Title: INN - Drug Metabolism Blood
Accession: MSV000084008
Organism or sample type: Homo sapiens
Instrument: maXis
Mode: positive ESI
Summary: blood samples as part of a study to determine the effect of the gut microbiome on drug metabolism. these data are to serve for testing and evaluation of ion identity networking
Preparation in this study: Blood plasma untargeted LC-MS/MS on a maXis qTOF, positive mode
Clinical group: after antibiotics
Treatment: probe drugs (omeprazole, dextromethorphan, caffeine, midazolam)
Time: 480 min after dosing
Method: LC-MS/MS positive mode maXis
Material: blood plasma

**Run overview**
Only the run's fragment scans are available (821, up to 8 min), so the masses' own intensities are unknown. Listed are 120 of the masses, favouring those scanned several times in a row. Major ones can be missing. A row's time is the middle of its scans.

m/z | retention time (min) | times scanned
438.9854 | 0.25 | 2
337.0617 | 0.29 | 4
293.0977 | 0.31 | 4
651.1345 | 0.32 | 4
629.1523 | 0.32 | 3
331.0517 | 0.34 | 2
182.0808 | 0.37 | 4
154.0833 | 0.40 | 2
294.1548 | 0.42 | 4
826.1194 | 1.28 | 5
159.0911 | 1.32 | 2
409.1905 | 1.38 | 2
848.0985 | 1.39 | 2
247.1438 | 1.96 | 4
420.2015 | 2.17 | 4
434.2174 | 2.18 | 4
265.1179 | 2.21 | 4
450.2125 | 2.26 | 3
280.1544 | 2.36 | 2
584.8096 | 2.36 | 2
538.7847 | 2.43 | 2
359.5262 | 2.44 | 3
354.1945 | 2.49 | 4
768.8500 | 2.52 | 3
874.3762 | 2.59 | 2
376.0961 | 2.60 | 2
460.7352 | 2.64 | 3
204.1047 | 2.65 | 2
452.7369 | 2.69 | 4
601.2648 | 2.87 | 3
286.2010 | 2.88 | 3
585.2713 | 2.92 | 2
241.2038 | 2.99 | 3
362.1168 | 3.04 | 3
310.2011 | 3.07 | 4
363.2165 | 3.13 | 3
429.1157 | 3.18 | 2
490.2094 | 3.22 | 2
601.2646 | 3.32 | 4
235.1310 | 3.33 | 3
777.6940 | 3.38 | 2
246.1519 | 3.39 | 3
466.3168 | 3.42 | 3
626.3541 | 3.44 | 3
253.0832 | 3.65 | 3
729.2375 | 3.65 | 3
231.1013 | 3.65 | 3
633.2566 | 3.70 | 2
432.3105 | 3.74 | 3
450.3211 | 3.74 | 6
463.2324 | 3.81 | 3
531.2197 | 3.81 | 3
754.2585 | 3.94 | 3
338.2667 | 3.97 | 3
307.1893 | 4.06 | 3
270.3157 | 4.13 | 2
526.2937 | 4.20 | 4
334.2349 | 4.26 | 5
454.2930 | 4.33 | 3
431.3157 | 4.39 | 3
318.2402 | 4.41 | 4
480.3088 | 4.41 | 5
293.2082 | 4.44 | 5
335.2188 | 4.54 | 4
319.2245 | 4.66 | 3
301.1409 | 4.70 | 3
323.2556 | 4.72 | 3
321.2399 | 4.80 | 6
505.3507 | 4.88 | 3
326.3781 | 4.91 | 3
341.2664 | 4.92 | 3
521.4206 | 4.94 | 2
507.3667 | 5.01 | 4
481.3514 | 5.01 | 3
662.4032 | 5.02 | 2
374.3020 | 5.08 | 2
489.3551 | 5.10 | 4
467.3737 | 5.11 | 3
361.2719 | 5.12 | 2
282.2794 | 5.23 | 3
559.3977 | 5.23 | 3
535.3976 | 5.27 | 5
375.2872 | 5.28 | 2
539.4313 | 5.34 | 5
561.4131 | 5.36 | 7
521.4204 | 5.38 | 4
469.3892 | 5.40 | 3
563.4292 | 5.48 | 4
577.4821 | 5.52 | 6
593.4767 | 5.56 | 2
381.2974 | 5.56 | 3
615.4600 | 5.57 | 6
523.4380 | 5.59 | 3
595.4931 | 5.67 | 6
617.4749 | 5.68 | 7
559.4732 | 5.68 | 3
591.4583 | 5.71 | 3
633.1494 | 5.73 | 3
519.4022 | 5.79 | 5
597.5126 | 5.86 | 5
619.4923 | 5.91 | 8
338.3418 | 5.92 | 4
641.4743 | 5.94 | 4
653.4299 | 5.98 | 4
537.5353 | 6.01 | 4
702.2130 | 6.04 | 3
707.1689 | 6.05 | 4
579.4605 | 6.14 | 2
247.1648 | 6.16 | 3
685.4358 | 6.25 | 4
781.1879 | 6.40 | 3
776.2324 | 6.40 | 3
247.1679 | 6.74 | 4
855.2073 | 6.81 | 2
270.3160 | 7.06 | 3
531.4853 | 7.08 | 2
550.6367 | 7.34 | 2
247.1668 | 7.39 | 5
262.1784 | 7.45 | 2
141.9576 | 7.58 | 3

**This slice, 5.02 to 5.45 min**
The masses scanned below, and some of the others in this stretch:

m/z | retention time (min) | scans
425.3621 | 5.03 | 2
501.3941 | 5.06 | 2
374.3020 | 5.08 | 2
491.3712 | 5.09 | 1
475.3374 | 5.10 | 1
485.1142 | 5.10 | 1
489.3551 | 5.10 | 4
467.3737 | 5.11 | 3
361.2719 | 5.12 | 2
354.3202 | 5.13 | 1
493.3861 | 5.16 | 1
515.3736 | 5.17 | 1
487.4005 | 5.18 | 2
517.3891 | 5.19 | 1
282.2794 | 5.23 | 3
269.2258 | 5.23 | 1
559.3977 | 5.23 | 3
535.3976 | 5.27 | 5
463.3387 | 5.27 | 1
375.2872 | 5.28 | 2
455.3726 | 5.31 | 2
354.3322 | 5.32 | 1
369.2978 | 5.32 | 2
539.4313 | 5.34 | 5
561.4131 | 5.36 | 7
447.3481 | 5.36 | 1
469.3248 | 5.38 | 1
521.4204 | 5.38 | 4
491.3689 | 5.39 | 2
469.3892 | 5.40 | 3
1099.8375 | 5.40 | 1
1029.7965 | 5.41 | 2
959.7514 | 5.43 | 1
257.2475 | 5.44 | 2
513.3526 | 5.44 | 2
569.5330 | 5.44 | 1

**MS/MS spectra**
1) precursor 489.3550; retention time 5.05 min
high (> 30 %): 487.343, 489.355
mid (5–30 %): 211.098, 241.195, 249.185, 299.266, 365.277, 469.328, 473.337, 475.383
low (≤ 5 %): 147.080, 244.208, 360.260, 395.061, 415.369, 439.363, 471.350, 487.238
Tentative composition C30H49O5+. A better scan would help confirm this.

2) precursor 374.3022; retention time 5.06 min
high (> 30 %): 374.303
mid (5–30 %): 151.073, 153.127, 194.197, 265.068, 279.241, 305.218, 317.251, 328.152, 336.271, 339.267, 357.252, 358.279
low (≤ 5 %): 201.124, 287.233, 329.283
The ion is C22H41NNaO2+. Another ion of the same compound would help confirm this.

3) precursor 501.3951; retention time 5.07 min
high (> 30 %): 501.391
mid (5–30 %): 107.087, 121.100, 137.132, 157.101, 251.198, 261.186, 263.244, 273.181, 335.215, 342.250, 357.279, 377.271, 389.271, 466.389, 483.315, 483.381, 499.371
Tentative composition C32H53O4+. A better scan would help confirm this.

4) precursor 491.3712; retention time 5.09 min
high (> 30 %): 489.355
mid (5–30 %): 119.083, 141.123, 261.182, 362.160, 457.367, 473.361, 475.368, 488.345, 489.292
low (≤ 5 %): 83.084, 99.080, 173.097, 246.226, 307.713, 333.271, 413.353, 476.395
Tentative composition C30H51O5+. A better scan would help confirm this.

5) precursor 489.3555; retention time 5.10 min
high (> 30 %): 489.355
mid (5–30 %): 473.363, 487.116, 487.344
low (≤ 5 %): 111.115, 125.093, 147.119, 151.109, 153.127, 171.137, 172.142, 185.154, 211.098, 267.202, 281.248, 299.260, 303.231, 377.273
The ion is C30H49O5+. A better scan would help confirm this.

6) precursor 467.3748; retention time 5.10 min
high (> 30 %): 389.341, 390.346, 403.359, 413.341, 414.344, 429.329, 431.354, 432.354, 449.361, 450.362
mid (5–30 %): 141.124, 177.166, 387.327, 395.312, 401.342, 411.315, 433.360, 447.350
Tentative composition C28H51O5+. A better scan would help confirm this.

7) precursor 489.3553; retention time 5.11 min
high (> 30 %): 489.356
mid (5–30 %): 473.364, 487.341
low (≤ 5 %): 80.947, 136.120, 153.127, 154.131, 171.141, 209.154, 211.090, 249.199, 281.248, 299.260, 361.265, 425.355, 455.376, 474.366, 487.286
Tentative composition C30H49O5+. A better scan would help confirm this.

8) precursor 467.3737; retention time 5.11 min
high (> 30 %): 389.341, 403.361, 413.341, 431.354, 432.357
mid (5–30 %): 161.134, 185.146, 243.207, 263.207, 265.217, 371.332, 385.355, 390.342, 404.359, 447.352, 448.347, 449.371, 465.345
Tentative composition C28H51O5+. A better scan would help confirm this.

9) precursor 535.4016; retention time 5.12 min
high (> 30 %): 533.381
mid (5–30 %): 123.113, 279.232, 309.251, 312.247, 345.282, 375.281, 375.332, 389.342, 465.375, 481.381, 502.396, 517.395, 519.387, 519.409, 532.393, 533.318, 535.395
Tentative composition C32H55O6+. A better scan would help confirm this.

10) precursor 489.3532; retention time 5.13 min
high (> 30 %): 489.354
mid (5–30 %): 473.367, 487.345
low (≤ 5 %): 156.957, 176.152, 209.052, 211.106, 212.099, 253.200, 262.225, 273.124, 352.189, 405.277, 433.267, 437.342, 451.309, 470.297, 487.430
Tentative composition C28H50NaO5+. Another ion of the same compound would help confirm this.

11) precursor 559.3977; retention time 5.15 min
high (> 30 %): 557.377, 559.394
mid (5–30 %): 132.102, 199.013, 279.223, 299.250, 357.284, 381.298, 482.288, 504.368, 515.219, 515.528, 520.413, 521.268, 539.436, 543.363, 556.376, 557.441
Tentative composition C32H56NaO6+. Another ion of the same compound would help confirm this.

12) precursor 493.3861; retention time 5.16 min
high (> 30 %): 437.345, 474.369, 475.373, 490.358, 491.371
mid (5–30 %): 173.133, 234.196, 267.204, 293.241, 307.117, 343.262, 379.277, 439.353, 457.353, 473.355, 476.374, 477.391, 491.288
Tentative composition C30H53O5+. A better scan would help confirm this. Some main peaks are unassigned, so the spectrum may be mixed.

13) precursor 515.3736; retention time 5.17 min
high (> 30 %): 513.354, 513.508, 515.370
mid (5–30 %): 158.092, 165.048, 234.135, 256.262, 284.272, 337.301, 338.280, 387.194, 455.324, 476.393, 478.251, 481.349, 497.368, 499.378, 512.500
Tentative composition C32H51O5+.

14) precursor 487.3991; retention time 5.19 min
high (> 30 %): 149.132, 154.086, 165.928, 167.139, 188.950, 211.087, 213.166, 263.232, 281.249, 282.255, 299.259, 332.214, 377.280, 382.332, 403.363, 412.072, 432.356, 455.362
Tentative composition C28H55O6+. A better scan would help confirm this. Some main peaks are unassigned, so the spectrum may be mixed.

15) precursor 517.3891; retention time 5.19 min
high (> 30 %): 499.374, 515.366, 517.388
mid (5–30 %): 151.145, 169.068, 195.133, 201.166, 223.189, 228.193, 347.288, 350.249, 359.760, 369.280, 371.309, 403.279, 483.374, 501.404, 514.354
Tentative composition C32H53O5+. Some main peaks are unassigned, so the spectrum may be mixed.

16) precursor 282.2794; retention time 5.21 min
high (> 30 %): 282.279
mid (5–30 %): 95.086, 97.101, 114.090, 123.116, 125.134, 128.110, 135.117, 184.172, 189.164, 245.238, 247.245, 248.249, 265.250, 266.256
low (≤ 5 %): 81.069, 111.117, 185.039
The ion is C18H36NO+.

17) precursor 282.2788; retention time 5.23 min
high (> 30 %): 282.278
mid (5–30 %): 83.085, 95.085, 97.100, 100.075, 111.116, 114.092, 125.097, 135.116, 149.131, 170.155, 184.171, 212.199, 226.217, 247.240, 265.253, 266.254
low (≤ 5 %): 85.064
The ion is C18H36NO+.

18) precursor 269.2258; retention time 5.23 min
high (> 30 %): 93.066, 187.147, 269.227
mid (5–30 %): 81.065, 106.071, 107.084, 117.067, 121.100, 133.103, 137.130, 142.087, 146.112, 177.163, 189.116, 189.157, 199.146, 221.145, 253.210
Fragments with one fitting formula: 121.100 C9H13+.

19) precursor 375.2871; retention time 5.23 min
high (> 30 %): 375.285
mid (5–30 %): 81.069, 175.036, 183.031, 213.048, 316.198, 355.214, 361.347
Tentative composition C22H40NaO3+. Another ion of the same compound would help confirm this.

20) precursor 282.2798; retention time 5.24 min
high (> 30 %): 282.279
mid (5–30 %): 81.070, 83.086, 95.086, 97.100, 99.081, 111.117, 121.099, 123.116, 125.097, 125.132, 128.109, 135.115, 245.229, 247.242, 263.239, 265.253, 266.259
The ion is C18H36NO+.

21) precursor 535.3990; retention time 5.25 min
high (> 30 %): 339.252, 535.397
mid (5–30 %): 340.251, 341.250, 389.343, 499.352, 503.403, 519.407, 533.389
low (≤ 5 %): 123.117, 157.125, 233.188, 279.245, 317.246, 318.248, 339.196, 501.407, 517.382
Tentative composition C32H55O6+. (p = 0.76).
Peaks:
  123.117 C9H15+
  317.246 C21H33O2+
  339.252 C20H35O4+
  535.397 C32H55O6+ precursor

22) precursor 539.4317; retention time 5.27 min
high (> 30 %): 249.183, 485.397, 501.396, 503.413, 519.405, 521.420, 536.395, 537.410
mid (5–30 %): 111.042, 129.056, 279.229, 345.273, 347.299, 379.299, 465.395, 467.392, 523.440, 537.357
Tentative composition C32H59O6+. A better scan would help confirm this.

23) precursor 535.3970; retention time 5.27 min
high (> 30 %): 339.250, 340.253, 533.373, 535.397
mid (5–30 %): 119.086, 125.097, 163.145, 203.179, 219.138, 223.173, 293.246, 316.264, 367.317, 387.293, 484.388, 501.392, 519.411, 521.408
Tentative composition C32H55O6+. A better scan would help confirm this.

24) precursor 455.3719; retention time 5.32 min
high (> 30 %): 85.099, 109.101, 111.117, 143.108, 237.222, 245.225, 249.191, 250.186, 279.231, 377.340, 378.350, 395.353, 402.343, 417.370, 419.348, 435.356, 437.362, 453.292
Tentative composition C27H51O5+. A better scan would help confirm this. Some main peaks are unassigned, so the spectrum may be mixed.

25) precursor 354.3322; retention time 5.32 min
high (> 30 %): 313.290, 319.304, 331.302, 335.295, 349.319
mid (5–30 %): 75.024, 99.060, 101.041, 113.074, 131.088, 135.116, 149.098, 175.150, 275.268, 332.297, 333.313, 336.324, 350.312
No confident match or formula.

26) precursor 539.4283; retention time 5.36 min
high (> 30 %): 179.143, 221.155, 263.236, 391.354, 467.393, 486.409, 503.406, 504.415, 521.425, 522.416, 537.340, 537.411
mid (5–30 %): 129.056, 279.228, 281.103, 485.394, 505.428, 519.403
Tentative composition C32H59O6+. A better scan would help confirm this.

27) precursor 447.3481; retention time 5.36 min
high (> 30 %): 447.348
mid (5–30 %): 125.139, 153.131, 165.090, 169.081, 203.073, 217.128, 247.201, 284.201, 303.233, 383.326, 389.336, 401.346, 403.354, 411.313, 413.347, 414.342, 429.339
Tentative composition C28H47O4+. A better scan would help confirm this.

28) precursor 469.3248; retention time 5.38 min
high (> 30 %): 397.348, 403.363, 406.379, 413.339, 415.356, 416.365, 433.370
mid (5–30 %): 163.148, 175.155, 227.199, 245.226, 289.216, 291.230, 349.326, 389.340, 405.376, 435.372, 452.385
Fragments with one fitting formula: 163.148 C12H19+.

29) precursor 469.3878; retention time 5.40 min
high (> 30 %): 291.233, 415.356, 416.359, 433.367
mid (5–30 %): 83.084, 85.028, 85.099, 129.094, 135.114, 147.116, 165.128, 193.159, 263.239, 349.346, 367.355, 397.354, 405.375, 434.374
Tentative composition C28H53O5+. A better scan would help confirm this. (p = 0.77).
Peaks:
  85.028 C4H5O2+
  147.116 C11H15+
  165.128 C11H17O+
  193.159 C13H21O+
  349.346 C24H45O+
  367.355 C24H47O2+
  415.356 C28H47O2+ (3 H2O lost)
  433.367 C28H49O3+ (2 H2O lost)

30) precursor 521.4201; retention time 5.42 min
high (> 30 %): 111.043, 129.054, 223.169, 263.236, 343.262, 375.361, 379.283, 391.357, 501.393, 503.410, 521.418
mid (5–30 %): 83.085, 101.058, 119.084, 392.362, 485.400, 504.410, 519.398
Tentative composition C32H57O5+. A better scan would help confirm this. (p = 0.72).
Peaks:
  83.085 C6H11+
  101.058 C5H9O2+
  129.054 C6H9O3+
  223.169 C14H23O2+
  263.236 C18H31O+
  375.361 C26H47O+
  379.283 C23H39O4+
  391.357 C26H47O2+
  521.418 C32H57O5+ precursor

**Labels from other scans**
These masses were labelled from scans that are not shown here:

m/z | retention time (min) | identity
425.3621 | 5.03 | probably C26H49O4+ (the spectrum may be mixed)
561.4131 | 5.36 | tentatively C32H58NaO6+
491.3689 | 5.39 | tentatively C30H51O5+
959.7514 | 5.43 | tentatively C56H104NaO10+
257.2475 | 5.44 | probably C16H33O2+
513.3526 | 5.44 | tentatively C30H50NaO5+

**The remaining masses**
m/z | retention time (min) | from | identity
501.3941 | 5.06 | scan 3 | tentatively C32H53O4+
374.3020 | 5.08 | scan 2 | probably C22H41NNaO2+
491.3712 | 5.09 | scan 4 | tentatively C30H51O5+
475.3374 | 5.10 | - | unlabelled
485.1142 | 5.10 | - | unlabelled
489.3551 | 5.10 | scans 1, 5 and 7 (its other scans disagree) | tentatively C30H49O5+
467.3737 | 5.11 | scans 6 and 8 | tentatively C28H51O5+
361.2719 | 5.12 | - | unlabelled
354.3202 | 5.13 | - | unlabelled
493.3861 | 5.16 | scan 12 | tentatively C30H53O5+ (the spectrum may be mixed)
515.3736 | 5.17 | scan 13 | tentatively C32H51O5+
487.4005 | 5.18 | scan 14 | tentatively C28H55O6+ (the spectrum may be mixed)
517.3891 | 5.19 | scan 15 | tentatively C32H53O5+ (the spectrum may be mixed)
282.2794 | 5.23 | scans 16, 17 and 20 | probably C18H36NO+
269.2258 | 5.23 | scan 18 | unlabelled
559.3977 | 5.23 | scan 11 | tentatively C32H56NaO6+
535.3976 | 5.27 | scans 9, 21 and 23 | tentatively C32H55O6+
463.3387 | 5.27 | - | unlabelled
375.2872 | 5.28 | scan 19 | tentatively C22H40NaO3+
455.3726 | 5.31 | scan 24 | tentatively C27H51O5+ (the spectrum may be mixed)
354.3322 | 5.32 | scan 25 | unlabelled
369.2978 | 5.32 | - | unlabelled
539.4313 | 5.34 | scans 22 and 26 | tentatively C32H59O6+
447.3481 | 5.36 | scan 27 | tentatively C28H47O4+
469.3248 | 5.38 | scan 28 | unlabelled
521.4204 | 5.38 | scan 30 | tentatively C32H57O5+
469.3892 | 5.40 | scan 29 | tentatively C28H53O5+
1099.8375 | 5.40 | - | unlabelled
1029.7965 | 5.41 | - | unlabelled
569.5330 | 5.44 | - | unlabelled